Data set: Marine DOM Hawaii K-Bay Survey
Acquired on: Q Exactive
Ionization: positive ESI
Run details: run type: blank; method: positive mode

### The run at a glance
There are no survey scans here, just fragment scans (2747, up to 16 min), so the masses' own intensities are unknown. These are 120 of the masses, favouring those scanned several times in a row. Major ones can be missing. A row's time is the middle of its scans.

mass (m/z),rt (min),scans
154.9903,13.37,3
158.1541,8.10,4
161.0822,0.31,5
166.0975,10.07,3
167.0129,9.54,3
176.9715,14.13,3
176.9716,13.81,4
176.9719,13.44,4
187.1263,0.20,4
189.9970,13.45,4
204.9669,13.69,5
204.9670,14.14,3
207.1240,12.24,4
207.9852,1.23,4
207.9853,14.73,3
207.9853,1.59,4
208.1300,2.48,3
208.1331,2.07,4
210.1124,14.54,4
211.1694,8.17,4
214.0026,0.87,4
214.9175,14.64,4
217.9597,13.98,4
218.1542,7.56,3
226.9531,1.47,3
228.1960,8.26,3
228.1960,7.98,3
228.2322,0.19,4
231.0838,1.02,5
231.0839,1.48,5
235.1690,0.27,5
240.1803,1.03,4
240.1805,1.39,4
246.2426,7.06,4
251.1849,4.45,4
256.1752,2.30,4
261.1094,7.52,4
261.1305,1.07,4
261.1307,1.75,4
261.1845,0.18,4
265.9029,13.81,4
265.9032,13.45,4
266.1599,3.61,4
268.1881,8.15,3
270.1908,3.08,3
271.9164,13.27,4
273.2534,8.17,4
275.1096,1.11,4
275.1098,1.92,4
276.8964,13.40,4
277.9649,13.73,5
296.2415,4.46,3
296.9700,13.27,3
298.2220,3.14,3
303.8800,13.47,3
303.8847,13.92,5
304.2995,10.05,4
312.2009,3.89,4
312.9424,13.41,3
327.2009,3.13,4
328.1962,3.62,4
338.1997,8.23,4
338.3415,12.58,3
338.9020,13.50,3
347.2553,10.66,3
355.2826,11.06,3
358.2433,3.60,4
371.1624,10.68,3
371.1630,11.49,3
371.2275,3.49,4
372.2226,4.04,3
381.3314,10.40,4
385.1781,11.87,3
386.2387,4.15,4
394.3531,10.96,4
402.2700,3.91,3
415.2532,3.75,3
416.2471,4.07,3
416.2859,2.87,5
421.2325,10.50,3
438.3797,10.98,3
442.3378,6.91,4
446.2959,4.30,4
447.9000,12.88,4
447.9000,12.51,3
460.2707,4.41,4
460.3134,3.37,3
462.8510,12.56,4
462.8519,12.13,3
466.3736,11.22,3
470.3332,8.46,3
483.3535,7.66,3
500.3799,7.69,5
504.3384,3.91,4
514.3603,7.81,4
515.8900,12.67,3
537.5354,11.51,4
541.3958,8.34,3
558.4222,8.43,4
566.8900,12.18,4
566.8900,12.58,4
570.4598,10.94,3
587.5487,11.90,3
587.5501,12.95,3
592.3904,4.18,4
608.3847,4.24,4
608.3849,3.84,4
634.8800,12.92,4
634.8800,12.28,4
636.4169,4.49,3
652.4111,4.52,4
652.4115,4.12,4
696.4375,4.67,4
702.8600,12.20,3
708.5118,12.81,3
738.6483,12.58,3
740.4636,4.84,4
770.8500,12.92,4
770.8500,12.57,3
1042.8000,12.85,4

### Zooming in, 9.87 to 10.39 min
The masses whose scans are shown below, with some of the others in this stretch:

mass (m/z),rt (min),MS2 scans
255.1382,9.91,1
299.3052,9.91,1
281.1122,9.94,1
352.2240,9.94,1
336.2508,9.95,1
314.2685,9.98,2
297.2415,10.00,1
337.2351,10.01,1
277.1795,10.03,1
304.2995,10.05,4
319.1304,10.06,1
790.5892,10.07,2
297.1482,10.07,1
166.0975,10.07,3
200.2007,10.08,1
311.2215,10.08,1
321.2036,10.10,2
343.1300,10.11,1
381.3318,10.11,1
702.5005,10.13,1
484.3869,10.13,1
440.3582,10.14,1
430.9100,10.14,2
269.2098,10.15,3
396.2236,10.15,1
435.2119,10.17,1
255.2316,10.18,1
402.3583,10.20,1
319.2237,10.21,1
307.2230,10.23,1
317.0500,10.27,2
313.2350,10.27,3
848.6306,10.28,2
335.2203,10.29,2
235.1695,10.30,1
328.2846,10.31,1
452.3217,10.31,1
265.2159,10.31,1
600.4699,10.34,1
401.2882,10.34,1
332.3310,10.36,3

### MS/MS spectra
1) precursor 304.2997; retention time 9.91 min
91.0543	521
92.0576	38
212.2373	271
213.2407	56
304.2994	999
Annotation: Tentatively Benzododecinium, CCCCCCCCCCCC[N+](C)(C)Cc1ccccc1 or a related isomer (C21H38N, [M]+).
Fragment ions:
304.2994 C21H38N+ (precursor)
212.2373 C14H30N+ (C7H8 lost)
91.0543 C7H7+

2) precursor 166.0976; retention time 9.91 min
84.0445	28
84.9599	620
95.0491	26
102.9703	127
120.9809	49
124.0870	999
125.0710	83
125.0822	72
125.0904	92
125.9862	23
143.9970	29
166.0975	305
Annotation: Ion C8H12N3O+, likely [M+H]+ of C8H11N3O; structure open.
Fragment ions:
166.0975 C8H12N3O+ (precursor)
125.0710 C6H9N2O+ (C2H3N lost)
124.0870 C6H10N3+ (C2H2O lost)

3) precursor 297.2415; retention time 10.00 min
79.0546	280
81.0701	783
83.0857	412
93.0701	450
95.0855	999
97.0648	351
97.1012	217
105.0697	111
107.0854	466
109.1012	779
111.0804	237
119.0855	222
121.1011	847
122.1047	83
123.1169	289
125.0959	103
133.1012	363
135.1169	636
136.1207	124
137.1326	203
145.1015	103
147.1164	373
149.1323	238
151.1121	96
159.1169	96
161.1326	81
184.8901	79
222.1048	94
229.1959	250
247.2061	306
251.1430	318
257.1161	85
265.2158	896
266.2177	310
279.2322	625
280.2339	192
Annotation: Ion formula C18H33O3+; adduct and structure open.
Fragment ions:
279.2322 C18H31O2+ (H2O lost)
265.2158 C17H29O2+ (CH4O lost)
247.2061 C17H27O+
229.1959 C17H25+
161.1326 C12H17+
159.1169 C12H15+
151.1121 C10H15O+ (C8H18O2 lost)
149.1323 C11H17+ (C7H16O3 lost)
147.1164 C11H15+
145.1015 C11H13+
137.1326 C10H17+ (C8H16O3 lost)
135.1169 C10H15+ (C8H18O3 lost)
133.1012 C10H13+
125.0959 C8H13O+ (C10H20O2 lost)
123.1169 C9H15+ (C9H18O3 lost)
121.1011 C9H13+ (C9H20O3 lost)
119.0855 C9H11+
111.0804 C7H11O+ (C11H22O2 lost)
109.1012 C8H13+ (C10H20O3 lost)
107.0854 C8H11+ (C10H22O3 lost)
105.0697 C8H9+
97.1012 C7H13+
97.0648 C6H9O+
95.0855 C7H11+
93.0701 C7H9+
83.0857 C6H11+
81.0701 C6H9+
79.0546 C6H7+

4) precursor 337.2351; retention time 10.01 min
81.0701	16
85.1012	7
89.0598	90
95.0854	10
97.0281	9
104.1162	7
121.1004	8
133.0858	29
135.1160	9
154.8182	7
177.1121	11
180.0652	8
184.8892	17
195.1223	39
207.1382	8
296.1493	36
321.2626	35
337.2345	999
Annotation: Best ion formula, uncertain: C18H34NaO4+. The call may need more than this one scan.
Fragment ions:
337.2345 C18H34NaO4+ (precursor)
135.1160 C10H15+
121.1004 C9H13+
97.0281 C5H5O2+
95.0854 C7H11+
85.1012 C6H13+
81.0701 C6H9+

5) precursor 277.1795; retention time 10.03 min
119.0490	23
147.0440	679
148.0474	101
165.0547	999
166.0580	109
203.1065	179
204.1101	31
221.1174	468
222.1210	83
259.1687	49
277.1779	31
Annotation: Ion formula C17H25O3+; adduct and structure open. Likely class: Cinnamic acids and derivatives.
Fragment ions:
277.1779 C17H25O3+ (precursor)
259.1687 C17H23O2+ (H2O lost)
221.1174 C13H17O3+ (C4H8 lost)
203.1065 C13H15O2+ (C4H10O lost)
165.0547 C9H9O3+ (C8H16 lost)
147.0440 C9H7O2+ (C8H18O lost)

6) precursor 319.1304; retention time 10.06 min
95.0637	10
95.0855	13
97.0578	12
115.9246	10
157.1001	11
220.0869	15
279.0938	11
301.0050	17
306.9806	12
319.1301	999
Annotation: Ion formula C19H20NaO3+; adduct and structure open. This ion alone may not settle the call.

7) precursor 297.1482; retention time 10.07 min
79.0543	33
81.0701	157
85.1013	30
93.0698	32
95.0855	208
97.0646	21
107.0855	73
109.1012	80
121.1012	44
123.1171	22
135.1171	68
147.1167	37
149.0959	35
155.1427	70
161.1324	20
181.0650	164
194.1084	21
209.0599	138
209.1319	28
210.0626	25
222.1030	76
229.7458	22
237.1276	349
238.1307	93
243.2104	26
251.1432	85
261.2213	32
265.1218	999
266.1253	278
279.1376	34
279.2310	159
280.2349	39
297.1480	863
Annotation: Ion formula C19H21O3+; adduct and structure open.
Fragment ions:
297.1480 C19H21O3+ (precursor)
265.1218 C18H17O2+ (CH4O lost)
251.1432 C18H19O+ (CH2O2 lost)
237.1276 C17H17O+ (C2H4O2 lost)
209.0599 C14H9O2+ (C5H12O lost)
181.0650 C13H9O+ (C6H12O2 lost)
135.1171 C10H15+ (C9H6O3 lost)
121.1012 C9H13+ (C10H8O3 lost)
109.1012 C8H13+ (C11H8O3 lost)
107.0855 C8H11+ (C11H10O3 lost)
95.0855 C7H11+
81.0701 C6H9+

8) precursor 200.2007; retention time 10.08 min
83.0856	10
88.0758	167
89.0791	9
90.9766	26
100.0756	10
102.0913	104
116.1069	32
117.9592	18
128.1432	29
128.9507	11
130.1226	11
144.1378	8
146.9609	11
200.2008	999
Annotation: Ion C12H26NO+, likely [M+H]+ of C12H25NO; structure open.
Fragment ions:
200.2008 C12H26NO+ (precursor)
144.1378 C8H18NO+ (C4H8 lost)
130.1226 C7H16NO+ (C5H10 lost)
128.1432 C8H18N+ (C4H8O lost)
116.1069 C6H14NO+ (C6H12 lost)
102.0913 C5H12NO+ (C7H14 lost)
100.0756 C5H10NO+ (C7H16 lost)
88.0758 C4H10NO+ (C8H16 lost)
83.0856 C6H11+ (C6H15NO lost)
Possible structures for C12H25NO [M+H]+ (probability):
Dodecanamide, CCCCCCCCCCCC(N)=O 0.44
N,N-Dimethyldecanamide, CCCCCCCCCC(=O)N(C)C 0.05
none of these 0.51

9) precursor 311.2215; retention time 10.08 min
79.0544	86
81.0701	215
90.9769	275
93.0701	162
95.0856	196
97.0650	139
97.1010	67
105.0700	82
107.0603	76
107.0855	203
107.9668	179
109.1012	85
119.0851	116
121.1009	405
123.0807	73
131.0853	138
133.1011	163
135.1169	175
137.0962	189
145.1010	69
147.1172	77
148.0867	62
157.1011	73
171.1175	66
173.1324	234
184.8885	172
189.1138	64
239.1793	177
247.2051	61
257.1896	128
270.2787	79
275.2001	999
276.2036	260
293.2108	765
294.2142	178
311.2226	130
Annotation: Ion formula C18H31O4+; adduct and structure open.
Fragment ions:
311.2226 C18H31O4+ (precursor)
293.2108 C18H29O3+ (H2O lost)
275.2001 C18H27O2+ (2 H2O lost)
257.1896 C18H25O+ (3 H2O lost)
247.2051 C17H27O+ (CH2O2 + H2O lost)
239.1793 C18H23+
171.1175 C13H15+
157.1011 C12H13+
147.1172 C11H15+ (C7H16O4 lost)
145.1010 C11H13+
137.0962 C9H13O+ (C9H18O3 lost)
135.1169 C10H15+ (C8H16O4 lost)
133.1011 C10H13+ (C8H18O4 lost)
131.0853 C10H11+
123.0807 C8H11O+ (C10H20O3 lost)
121.1009 C9H13+ (C9H18O4 lost)
119.0851 C9H11+ (C9H20O4 lost)
109.1012 C8H13+
107.0855 C8H11+
105.0700 C8H9+
97.1010 C7H13+
97.0650 C6H9O+
95.0856 C7H11+
93.0701 C7H9+
81.0701 C6H9+
79.0544 C6H7+

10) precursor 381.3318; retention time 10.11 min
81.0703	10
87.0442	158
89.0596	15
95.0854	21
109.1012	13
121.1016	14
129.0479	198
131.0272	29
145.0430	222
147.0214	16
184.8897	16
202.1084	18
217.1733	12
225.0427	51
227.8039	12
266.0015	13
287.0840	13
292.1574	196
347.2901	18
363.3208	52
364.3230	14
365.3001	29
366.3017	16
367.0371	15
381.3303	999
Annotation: Neutral losses: H2O to 363.3208. Fragments with one fitting formula: 121.1016 C9H13+, 109.1012 C8H13+, 95.0854 C7H11+, 89.0596 C4H9O2+, 87.0442 C4H7O2+.

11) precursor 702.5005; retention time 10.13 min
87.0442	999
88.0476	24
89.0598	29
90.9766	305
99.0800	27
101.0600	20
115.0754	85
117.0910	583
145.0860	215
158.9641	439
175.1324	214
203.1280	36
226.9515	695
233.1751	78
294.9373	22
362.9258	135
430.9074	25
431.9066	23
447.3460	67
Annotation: Fragments with one fitting formula: 145.0860 C7H13O3+, 117.0910 C6H13O2+, 115.0754 C6H11O2+, 87.0442 C4H7O2+.

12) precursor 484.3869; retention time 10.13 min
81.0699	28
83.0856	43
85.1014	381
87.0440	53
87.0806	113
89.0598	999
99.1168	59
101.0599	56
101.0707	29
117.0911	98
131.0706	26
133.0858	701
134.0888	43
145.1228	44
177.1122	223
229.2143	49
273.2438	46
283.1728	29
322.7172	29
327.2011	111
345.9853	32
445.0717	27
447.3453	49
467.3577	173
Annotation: Ion C24H54NO8+, likely [M+NH4]+ of C24H50O8; structure open.
Fragment ions:
467.3577 C24H51O8+ (NH3 lost)
327.2011 C14H31O8+ (C10H23N lost)
177.1122 C8H17O4+
145.1228 C8H17O2+
133.0858 C6H13O3+
117.0911 C6H13O2+
101.0599 C5H9O2+
99.1168 C7H15+
89.0598 C4H9O2+
87.0806 C5H11O+
87.0440 C4H7O2+
85.1014 C6H13+
83.0856 C6H11+
Possible structures for C24H50O8 [M+NH4]+ (probability):
CCCCCCCCCCOCCOCCOCCOCCOCCOCCOCCO 0.50
none of these 0.50

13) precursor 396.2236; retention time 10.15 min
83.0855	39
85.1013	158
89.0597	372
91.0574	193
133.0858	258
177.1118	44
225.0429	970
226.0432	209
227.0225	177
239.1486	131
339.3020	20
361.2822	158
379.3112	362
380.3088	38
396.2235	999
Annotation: Fragments with one fitting formula: 89.0597 C4H9O2+, 85.1013 C6H13+.

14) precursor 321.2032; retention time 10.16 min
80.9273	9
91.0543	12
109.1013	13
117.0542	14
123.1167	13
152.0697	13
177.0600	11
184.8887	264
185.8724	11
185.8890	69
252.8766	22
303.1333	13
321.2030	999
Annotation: Best ion formula, uncertain: C17H30NaO4+. This ion alone may not settle the call.

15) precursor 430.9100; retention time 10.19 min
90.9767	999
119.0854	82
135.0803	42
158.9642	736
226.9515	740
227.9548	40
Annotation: Likely salt cluster ion.

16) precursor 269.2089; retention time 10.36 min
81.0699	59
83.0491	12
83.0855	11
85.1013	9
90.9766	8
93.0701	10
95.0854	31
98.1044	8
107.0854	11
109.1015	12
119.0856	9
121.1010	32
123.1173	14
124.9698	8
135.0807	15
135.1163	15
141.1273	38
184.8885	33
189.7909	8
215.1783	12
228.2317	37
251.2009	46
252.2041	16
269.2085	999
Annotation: Best ion formula, uncertain: C14H30NaO3+. This ion alone may not settle the call.
Fragment ions:
269.2085 C14H30NaO3+ (precursor)
141.1273 C9H17O+
135.1163 C10H15+
123.1173 C9H15+
121.1010 C9H13+
109.1015 C8H13+
107.0854 C8H11+
95.0854 C7H11+
93.0701 C7H9+
85.1013 C6H13+ (C8H17NaO3 lost)
83.0855 C6H11+
83.0491 C5H7O+
81.0699 C6H9+

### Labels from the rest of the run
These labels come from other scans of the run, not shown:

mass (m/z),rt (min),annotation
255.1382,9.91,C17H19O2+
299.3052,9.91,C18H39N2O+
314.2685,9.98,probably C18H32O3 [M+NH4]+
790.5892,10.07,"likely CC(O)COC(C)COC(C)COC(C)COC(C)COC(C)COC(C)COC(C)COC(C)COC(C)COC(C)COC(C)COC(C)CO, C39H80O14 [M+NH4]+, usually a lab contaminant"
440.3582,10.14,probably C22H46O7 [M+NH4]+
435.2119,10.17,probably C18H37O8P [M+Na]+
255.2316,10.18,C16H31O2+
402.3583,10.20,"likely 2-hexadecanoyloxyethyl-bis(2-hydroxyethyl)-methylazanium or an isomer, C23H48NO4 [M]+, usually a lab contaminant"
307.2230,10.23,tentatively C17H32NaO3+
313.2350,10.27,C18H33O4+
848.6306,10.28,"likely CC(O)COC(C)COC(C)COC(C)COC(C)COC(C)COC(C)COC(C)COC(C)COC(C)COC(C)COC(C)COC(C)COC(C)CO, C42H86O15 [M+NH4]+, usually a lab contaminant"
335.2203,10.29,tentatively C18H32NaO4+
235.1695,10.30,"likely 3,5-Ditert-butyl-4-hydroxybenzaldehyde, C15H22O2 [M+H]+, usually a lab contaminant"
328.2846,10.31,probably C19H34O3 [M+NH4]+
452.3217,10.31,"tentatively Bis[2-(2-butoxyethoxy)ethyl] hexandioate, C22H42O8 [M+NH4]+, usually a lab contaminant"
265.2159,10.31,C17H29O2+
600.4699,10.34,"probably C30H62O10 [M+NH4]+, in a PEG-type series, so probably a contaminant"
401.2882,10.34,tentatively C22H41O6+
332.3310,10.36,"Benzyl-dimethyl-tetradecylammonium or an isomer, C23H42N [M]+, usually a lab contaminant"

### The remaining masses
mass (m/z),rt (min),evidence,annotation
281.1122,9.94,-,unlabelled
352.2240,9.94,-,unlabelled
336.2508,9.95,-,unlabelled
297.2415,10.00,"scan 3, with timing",probably [M+H]+ of the molecule that gives 314.2685 (C18H32O3)
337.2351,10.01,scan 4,tentatively C18H34NaO4+
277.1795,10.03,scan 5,C17H25O3+
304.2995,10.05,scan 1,"tentatively Benzododecinium or an isomer, C21H38N [M]+, usually a lab contaminant"
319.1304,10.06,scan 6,probably C19H20NaO3+
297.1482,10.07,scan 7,C19H21O3+
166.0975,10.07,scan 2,probably C8H11N3O [M+H]+
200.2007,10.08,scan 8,probably C12H25NO [M+H]+
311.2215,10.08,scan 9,C18H31O4+
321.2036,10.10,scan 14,tentatively C17H30NaO4+
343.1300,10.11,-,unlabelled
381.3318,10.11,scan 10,unlabelled
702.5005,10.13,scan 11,unlabelled
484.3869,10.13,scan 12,probably C24H50O8 [M+NH4]+
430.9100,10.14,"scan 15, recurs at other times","probably a salt cluster ion (perhaps background, or a peak's tail)"
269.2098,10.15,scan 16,tentatively C14H30NaO3+
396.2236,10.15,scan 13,unlabelled
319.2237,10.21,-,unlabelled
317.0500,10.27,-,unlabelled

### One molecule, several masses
- At 9.98 min, 2 masses probably come from one molecule, C18H32O3: 314.2685 [M+NH4]+ and 297.2415 [M+H]+.